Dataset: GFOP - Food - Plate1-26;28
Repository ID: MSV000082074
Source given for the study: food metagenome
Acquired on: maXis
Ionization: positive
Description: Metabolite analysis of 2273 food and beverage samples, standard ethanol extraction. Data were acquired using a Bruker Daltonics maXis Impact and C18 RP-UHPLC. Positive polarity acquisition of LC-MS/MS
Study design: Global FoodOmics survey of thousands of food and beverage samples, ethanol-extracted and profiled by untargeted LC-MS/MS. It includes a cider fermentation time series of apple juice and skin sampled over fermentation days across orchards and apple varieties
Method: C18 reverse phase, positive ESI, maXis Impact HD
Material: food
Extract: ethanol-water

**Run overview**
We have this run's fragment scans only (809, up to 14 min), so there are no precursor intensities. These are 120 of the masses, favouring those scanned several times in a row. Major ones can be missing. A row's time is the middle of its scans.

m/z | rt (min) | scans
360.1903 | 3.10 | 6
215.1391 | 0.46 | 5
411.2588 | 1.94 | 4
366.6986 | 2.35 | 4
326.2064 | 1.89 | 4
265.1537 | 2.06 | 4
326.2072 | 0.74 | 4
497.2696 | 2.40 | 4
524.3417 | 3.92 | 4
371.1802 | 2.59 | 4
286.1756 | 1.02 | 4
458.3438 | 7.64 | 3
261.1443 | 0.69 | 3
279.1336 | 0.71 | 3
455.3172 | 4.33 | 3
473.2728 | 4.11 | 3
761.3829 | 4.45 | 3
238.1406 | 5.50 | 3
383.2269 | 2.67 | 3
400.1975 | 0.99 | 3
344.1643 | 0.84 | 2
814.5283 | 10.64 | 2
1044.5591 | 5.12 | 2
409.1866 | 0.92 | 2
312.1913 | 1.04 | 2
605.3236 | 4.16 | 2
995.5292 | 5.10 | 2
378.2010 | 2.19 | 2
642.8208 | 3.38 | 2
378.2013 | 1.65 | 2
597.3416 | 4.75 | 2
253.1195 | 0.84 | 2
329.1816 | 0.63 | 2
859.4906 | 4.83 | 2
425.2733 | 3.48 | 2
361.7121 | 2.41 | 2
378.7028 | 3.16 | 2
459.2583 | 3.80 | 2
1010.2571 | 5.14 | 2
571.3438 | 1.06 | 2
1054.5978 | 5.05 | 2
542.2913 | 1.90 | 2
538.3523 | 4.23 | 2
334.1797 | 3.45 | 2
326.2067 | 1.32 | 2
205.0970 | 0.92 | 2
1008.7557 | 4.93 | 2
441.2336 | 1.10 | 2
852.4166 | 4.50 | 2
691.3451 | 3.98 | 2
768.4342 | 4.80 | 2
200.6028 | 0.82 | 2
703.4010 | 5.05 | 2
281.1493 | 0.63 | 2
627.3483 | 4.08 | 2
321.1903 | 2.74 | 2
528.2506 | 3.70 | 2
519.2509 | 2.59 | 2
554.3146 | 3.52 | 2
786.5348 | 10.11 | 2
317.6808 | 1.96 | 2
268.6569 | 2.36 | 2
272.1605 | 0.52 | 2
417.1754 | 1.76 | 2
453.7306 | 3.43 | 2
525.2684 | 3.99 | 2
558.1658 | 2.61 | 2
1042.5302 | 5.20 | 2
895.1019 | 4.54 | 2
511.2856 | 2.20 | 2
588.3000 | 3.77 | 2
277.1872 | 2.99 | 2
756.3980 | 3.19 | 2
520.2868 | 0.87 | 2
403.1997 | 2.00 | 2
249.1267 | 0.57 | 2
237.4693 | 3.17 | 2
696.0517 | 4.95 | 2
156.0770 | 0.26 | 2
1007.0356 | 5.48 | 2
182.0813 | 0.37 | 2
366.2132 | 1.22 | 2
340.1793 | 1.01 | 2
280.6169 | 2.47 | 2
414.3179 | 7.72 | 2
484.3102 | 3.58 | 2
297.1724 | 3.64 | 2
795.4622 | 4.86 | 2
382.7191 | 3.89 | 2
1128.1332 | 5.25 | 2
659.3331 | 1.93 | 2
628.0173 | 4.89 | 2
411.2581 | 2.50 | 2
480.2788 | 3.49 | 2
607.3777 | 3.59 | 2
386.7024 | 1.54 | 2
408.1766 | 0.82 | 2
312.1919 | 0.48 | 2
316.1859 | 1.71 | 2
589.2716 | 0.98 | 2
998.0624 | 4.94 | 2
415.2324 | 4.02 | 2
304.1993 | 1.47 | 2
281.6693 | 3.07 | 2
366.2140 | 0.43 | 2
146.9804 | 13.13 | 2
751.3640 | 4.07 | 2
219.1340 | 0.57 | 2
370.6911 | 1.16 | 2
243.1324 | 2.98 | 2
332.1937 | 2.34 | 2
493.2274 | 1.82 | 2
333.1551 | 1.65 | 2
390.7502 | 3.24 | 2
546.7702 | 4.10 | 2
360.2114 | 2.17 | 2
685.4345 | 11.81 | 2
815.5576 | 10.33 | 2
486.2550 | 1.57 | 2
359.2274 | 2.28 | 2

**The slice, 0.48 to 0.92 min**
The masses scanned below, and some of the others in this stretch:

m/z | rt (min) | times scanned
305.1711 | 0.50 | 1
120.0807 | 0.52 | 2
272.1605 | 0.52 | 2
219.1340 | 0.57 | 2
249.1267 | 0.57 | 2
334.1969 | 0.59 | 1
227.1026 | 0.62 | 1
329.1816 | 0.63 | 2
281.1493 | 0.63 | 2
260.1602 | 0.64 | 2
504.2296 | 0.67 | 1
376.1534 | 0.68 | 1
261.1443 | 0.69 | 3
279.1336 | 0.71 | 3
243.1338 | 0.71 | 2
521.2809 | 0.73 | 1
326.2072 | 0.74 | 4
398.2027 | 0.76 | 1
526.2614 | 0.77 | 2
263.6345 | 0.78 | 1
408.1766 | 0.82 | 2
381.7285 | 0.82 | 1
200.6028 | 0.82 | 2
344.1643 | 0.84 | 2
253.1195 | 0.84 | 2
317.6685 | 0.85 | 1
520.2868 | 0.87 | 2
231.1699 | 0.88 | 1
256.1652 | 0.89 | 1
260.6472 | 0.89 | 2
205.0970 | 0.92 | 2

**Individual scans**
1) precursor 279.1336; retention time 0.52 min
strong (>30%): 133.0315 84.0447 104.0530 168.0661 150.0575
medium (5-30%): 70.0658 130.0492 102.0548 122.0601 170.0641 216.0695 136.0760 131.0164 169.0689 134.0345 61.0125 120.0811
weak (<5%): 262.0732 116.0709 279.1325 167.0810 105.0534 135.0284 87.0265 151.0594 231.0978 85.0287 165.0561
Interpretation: The ion is C14H19N2O4+. A better scan would help confirm this. Some main peaks are unassigned, so the spectrum may be mixed.

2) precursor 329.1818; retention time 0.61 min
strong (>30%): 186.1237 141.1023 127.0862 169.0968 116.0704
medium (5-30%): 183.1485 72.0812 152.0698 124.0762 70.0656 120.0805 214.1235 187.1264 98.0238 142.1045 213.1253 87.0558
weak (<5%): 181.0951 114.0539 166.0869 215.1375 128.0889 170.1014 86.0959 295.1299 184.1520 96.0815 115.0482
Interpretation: Tentatively Asn-Val-Pro, CC(C)C(NC(=O)C(N)CC(N)=O)C(=O)N1CCCC1C(=O)O or a related isomer (C14H24N4O5, [M+H]+). (p = 0.51). Class: Carboxylic acids and derivatives.
Possible structures for C14H24N4O5 [M+H]+ (probability):
- 41% Asn-Val-Pro, CC(C)C(NC(=O)C(N)CC(N)=O)C(=O)N1CCCC1C(=O)O
- 59% not listed
Assigned peaks:
- m/z 70.0656 C4H8N+
- m/z 72.0812 C4H10N+
- m/z 87.0558 C3H7N2O+
- m/z 98.0238 C4H4NO2+
- m/z 116.0704 C5H10NO2+
- m/z 124.0762 C7H10NO+
- m/z 127.0862 C6H11N2O+
- m/z 141.1023 C7H13N2O+
- m/z 152.0698 C8H10NO2+
- m/z 169.0968 C8H13N2O2+
- m/z 183.1485 C10H19N2O+
- m/z 186.1237 C8H16N3O2+

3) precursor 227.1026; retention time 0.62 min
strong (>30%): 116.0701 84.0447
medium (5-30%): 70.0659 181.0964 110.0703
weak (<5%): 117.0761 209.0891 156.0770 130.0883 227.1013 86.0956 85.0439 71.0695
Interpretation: [M+H]+, C10H14N2O4, O=C1CCC(C(=O)N2CCCC2C(=O)O)N1, PyroGlu-Pro [level 2].
Assigned peaks:
- m/z 70.0659 C4H8N+ pyrrolinium (proline/pyrrolidine immonium)
- m/z 84.0447 C4H6NO+ (*C1CCC(=O)N1)
- m/z 86.0956 C5H12N+
- m/z 116.0701 C5H10NO2+
- m/z 181.0964 C9H13N2O2+ loss of CH2O2
- m/z 227.1013 C10H15N2O4+ precursor

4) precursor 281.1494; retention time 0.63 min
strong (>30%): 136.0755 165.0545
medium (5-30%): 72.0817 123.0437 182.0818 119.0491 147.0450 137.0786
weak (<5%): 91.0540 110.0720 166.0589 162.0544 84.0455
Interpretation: Likely formula C14H20N2O4 ([M+H]+, ion C14H21N2O4+). (p = 0.99). Class: Carboxylic acids and derivatives.
Assigned peaks:
- m/z 72.0817 C4H10N+
- m/z 91.0540 C7H7+
- m/z 119.0491 C8H7O+
- m/z 123.0437 C7H7O2+
- m/z 136.0755 C8H10NO+
- m/z 165.0545 C9H9O3+
- m/z 182.0818 C9H12NO3+ loss of C5H9NO

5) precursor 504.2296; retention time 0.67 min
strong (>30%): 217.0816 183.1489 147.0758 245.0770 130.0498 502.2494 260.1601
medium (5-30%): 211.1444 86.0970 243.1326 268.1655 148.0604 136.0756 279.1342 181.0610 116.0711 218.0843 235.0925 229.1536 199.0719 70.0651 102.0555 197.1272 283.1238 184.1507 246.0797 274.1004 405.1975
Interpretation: Tentative composition C20H34N5O10+. (p = 0.54).
Assigned peaks:
- m/z 70.0651 C4H8N+
- m/z 86.0970 C5H12N+
- m/z 102.0555 C4H8NO2+
- m/z 116.0711 C5H10NO2+
- m/z 130.0498 C5H8NO3+
- m/z 136.0756 C8H10NO+
- m/z 147.0758 C5H11N2O3+
- m/z 181.0610 C8H9N2O3+
- m/z 183.1489 C10H19N2O+
- m/z 197.1272 C10H17N2O2+
- m/z 199.0719 C8H11N2O4+
- m/z 211.1444 C11H19N2O2+
- m/z 217.0816 C8H13N2O5+
- m/z 229.1536 C11H21N2O3+
- m/z 235.0925 C8H15N2O6+
- m/z 243.1326 C11H19N2O4+
- m/z 245.0770 C9H13N2O6+
- m/z 260.1601 C11H22N3O4+
- m/z 268.1655 C13H22N3O3+
- m/z 279.1342 C14H19N2O4+
- m/z 283.1238 C8H19N4O7+
- m/z 405.1975 C16H29N4O8+ loss of C4H5NO2

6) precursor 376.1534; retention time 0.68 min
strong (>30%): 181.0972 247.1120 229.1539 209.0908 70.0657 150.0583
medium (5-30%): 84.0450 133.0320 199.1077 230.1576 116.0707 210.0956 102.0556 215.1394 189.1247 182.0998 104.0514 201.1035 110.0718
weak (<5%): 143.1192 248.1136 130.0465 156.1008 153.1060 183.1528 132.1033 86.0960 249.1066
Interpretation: Tentative composition C15H26N3O6S+. (p = 0.58).
Possible structures for C15H25N3O6S [M+H]+ (probability):
- 32% Glu-Pro-Met, CSCCC(NC(=O)C1CCCN1C(=O)C(N)CCC(=O)O)C(=O)O
- 5% Pro-Glu-Met, CSCCC(NC(=O)C(CCC(=O)O)NC(=O)C1CCCN1)C(=O)O
- 63% not listed
Assigned peaks:
- m/z 70.0657 C4H8N+
- m/z 84.0450 C4H6NO+
- m/z 102.0556 C4H8NO2+
- m/z 104.0514 C4H10NS+
- m/z 110.0718 C5H8N3+
- m/z 116.0707 C5H10NO2+
- m/z 133.0320 C5H9O2S+
- m/z 150.0583 C5H12NO2S+
- m/z 156.1008 C8H14NO2+
- m/z 181.0972 C9H13N2O2+
- m/z 199.1077 C9H15N2O3+
- m/z 201.1035 C9H17N2OS+
- m/z 209.0908 C10H13N2O3+
- m/z 215.1394 C10H19N2O3+
- m/z 229.1539 C11H21N2O3+
- m/z 247.1120 C10H19N2O3S+

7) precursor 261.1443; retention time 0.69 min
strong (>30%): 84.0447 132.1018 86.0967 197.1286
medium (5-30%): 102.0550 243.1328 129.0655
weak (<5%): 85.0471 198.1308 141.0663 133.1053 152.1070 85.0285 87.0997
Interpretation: The ion is C11H21N2O5+. (p = 1.00). Class: Carboxylic acids and derivatives.
Assigned peaks:
- m/z 84.0447 C4H6NO+
- m/z 86.0967 C5H12N+
- m/z 102.0550 C4H8NO2+
- m/z 129.0655 C5H9N2O2+
- m/z 132.1018 C6H14NO2+
- m/z 197.1286 C10H17N2O2+ loss of CH2O2 + H2O
- m/z 243.1328 C11H19N2O4+ loss of H2O

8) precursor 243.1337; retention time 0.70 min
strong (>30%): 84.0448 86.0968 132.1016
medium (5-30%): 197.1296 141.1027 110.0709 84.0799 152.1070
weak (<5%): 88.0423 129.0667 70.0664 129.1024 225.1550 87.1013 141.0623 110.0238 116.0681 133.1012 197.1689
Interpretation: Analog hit: Pyroglutamylvaline | CC(C)C(NC(=O)C1CCC(=O)N1)C(=O)O | [M+H]+ | delta +14.0157 | +CH2. That gives C11H18N2O4 ([M+H]+). Suggests one more CH2 (methylated form or homolog). The link is tentative.
Assigned peaks:
- m/z 84.0448 C4H6NO+
- m/z 84.0799 C5H10N+
- m/z 86.0968 C5H12N+
- m/z 129.0667 C5H9N2O2+
- m/z 132.1016 C6H14NO2+
- m/z 133.1012 C10H13+
- m/z 152.1070 C9H14NO+ loss of C2H5NO3

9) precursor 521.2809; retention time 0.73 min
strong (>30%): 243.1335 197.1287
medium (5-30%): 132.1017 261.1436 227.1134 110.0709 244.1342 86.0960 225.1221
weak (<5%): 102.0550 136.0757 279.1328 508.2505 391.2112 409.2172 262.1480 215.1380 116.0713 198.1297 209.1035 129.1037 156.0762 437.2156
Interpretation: The ion is C22H41N4O10+. (p = 0.99). Class: Carboxylic acids and derivatives.
Assigned peaks:
- m/z 86.0960 C5H12N+
- m/z 102.0550 C4H8NO2+
- m/z 110.0709 C5H8N3+
- m/z 132.1017 C6H14NO2+
- m/z 136.0757 C8H10NO+
- m/z 197.1287 C10H17N2O2+
- m/z 225.1221 C11H17N2O3+
- m/z 243.1335 C11H19N2O4+
- m/z 261.1436 C11H21N2O5+
- m/z 279.1328 C14H19N2O4+

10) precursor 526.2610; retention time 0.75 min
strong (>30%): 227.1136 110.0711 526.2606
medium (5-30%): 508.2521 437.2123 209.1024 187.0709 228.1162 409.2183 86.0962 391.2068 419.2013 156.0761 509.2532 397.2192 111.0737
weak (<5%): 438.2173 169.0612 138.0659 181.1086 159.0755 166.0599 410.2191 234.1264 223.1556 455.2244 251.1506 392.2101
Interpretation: Likely formula C22H35N7O8 ([M+H]+, ion C22H36N7O8+). (p = 0.96). Class: Polypeptides.
Possible structures for C22H35N7O8 [M+H]+ (probability):
- 14% CCC(C)C(NC(=O)CNC(=O)C(N)CCC(=O)O)C(=O)NC(Cc1cnc[nH]1)C(=O)NC(C)C(=O)O (in silico)
- 8% CC(C)CC(NC(=O)CNC(=O)C(N)CCC(=O)O)C(=O)NC(Cc1cnc[nH]1)C(=O)NC(C)C(=O)O
- 78% not listed
Assigned peaks:
- m/z 86.0962 C5H12N+
- m/z 110.0711 C5H8N3+
- m/z 138.0659 C6H8N3O+
- m/z 156.0761 C6H10N3O2+
- m/z 169.0612 C7H9N2O3+
- m/z 181.1086 C8H13N4O+
- m/z 397.2192 C17H29N6O5+
- m/z 409.2183 C18H29N6O5+
- m/z 419.2013 C19H27N6O5+
- m/z 437.2123 C19H29N6O6+ loss of C3H7NO2
- m/z 508.2521 C22H34N7O7+ loss of H2O
- m/z 526.2606 C22H36N7O8+ precursor

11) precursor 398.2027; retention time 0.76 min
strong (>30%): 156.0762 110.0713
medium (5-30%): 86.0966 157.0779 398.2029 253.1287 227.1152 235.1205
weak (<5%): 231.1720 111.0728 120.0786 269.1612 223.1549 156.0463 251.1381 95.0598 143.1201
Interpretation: Tentatively CC(C)CC(NC(=O)C(N)CCC(=O)O)C(=O)NC(Cc1cnc[nH]1)C(=O)O or a related isomer (C17H27N5O6, [M+H]+). (p = 0.51).
Assigned peaks:
- m/z 86.0966 C5H12N+
- m/z 110.0713 C5H8N3+
- m/z 156.0762 C6H10N3O2+
- m/z 253.1287 C11H17N4O3+
- m/z 398.2029 C17H28N5O6+ precursor

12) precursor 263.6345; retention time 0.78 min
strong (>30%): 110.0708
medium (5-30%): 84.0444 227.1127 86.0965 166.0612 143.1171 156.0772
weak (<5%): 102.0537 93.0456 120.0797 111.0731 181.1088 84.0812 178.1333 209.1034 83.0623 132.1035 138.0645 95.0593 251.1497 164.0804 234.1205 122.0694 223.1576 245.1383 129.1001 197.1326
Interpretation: Unknown.

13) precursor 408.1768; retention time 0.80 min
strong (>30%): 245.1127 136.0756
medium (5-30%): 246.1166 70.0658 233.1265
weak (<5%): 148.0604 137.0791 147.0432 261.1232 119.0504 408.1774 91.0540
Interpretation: Likely Tyr-Pro-Glu, NC(Cc1ccc(O)cc1)C(=O)N1CCCC1C(=O)NC(CCC(=O)O)C(=O)O or a close isomer (C19H25N3O7, [M+H]+). (p = 0.76).
Assigned peaks:
- m/z 70.0658 C4H8N+
- m/z 136.0756 C8H10NO+
- m/z 233.1265 C13H17N2O2+
- m/z 245.1127 C10H17N2O5+
- m/z 408.1774 C19H26N3O7+ precursor

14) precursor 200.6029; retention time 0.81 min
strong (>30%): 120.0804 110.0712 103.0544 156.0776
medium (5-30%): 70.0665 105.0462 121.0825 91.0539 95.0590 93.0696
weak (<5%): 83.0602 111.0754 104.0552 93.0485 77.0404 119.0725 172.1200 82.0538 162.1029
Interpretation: No annotation.

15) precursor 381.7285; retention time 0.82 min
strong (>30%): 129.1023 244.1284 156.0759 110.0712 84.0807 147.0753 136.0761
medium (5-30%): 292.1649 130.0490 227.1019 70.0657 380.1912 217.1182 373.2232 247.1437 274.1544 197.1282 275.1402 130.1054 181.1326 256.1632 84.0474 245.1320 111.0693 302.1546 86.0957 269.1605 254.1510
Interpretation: Fragments with one fitting formula: 147.0753 C5H11N2O3+, 136.0761 C8H10NO+, 130.0490 C5H8NO3+, 86.0957 C5H12N+, 84.0807 C5H10N+, 70.0657 C4H8N+. Commonly read as 136.0761 (tyrosine immonium), 84.0807 (lysine or pipecolate immonium), 70.0657 (proline immonium), though other structures fit.

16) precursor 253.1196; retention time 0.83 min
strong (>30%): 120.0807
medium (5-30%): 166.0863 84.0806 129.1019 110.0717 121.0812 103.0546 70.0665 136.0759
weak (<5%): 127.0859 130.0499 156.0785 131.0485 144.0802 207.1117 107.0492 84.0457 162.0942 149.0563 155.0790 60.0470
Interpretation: Formula C12H16N2O4, ion [M+H]+. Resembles Ser-phe (c1(CC(NC(=O)C(N)CO)C(=O)O)ccccc1) but not peak for peak; possibly an isomer.
Assigned peaks:
- m/z 84.0806 C5H10N+
- m/z 129.1019 C6H13N2O+
- m/z 131.0485 C9H7O+
- m/z 136.0759 C8H10NO+
- m/z 144.0802 C10H10N+
- m/z 149.0563 C4H9N2O4+
- m/z 166.0863 C9H12NO2+ loss of C3H5NO2
- m/z 207.1117 C11H15N2O2+ loss of CH2O2

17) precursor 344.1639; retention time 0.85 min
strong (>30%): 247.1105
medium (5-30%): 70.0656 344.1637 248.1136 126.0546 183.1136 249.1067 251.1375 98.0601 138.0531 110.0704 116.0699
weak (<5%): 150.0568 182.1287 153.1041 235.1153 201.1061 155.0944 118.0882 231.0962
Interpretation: Tentative formulas, best first: C15H26N3O4S+, score 0.34. Fragments with one fitting formula: 116.0699 C5H10NO2+, 70.0656 C4H8N+. Commonly read as 70.0656 (proline immonium), though other structures fit.

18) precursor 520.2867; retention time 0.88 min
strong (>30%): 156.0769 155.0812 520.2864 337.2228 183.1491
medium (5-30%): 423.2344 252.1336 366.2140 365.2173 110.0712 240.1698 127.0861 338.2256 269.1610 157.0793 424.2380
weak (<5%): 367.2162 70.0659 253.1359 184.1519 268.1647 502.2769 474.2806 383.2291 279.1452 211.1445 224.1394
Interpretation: Tentative formulas, best first: C23H42N3O10+, score 0.60. The first would be C23H41N3O10 as [M+H]+. Under C23H42N3O10+: peaks explained: 423.2344 C18H35N2O9+, 365.2173 C17H33O8+, 337.2228 C16H33O7+, 252.1336 C12H18N3O3+, 240.1698 C12H22N3O2+, 183.1491 C10H19N2O+, 156.0769 C6H10N3O2+, 155.0812 C7H11N2O2+, 127.0861 C6H11N2O+, 110.0712 C5H8N3+, 70.0659 C4H8N+.

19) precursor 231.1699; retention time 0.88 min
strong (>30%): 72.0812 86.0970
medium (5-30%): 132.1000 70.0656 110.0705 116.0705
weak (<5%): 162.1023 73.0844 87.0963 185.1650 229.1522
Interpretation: Likely formula C11H22N2O3 ([M+H]+, ion C11H23N2O3+). (p = 0.96). Class: Carboxylic acids and derivatives.
Possible structures for C11H22N2O3 [M+H]+ (probability):
- 8% Valylleucine, CC(C)CC(NC(=O)C(N)C(C)C)C(=O)O
- 5% ValylIsoleucine, CCC(C)C(NC(=O)C(N)C(C)C)C(=O)O
- 87% not listed
Assigned peaks:
- m/z 70.0656 C4H8N+
- m/z 72.0812 C4H10N+
- m/z 86.0970 C5H12N+
- m/z 116.0705 C5H10NO2+

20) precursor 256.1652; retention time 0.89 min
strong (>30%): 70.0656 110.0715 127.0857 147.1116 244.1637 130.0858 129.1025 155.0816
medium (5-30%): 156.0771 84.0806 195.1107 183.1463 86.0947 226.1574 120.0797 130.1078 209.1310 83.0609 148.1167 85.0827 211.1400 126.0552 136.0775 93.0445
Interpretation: Tentative composition C12H22N3O3+. The call may need more than this one scan. (p = 0.60).
Assigned peaks:
- m/z 70.0656 C4H8N+
- m/z 83.0609 C4H7N2+
- m/z 84.0806 C5H10N+
- m/z 93.0445 C5H5N2+
- m/z 110.0715 C5H8N3+
- m/z 126.0552 C6H8NO2+
- m/z 127.0857 C6H11N2O+
- m/z 129.1025 C6H13N2O+
- m/z 130.0858 C6H12NO2+
- m/z 147.1116 C6H15N2O2+
- m/z 155.0816 C7H11N2O2+
- m/z 156.0771 C6H10N3O2+
- m/z 195.1107 C10H15N2O2+ loss of C2H7NO

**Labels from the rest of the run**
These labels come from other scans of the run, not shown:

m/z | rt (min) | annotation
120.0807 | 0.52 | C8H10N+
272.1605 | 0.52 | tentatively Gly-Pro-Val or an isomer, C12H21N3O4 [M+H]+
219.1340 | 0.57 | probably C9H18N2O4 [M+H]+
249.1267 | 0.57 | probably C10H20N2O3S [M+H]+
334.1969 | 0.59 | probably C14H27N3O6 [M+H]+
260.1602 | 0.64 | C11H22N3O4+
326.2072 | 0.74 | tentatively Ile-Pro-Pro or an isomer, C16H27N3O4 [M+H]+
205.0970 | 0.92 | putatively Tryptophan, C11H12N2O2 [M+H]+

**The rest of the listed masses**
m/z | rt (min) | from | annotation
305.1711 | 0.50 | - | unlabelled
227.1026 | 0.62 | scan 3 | putatively PyroGlu-Pro, C10H14N2O4 [M+H]+
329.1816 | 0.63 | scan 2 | tentatively Asn-Val-Pro or an isomer, C14H24N4O5 [M+H]+
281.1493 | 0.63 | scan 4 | probably C14H20N2O4 [M+H]+
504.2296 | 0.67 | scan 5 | tentatively C20H34N5O10+
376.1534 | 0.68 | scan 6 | tentatively C15H26N3O6S+
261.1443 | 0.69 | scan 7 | C11H21N2O5+
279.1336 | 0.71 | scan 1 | probably C14H19N2O4+ (the spectrum may be mixed)
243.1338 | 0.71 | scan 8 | probably C11H18N2O4 [M+H]+
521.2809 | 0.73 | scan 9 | C22H41N4O10+
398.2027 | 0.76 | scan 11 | tentatively CC(C)CC(NC(=O)C(N)CCC(=O)O)C(=O)NC(Cc1cnc[nH]1)C(=O)O or an isomer, C17H27N5O6 [M+H]+
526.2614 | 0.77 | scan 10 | probably C22H35N7O8 [M+H]+
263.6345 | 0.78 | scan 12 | unlabelled
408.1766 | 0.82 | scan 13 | likely Tyr-Pro-Glu or an isomer, C19H25N3O7 [M+H]+
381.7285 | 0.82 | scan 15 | unlabelled
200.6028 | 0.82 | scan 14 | unlabelled
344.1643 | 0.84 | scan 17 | unlabelled
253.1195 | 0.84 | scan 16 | tentatively Ser-phe or an isomer, C12H16N2O4 [M+H]+
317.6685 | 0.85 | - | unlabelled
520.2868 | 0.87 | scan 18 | unlabelled
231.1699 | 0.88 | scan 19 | probably C11H22N2O3 [M+H]+
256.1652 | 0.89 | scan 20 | tentatively C12H22N3O3+
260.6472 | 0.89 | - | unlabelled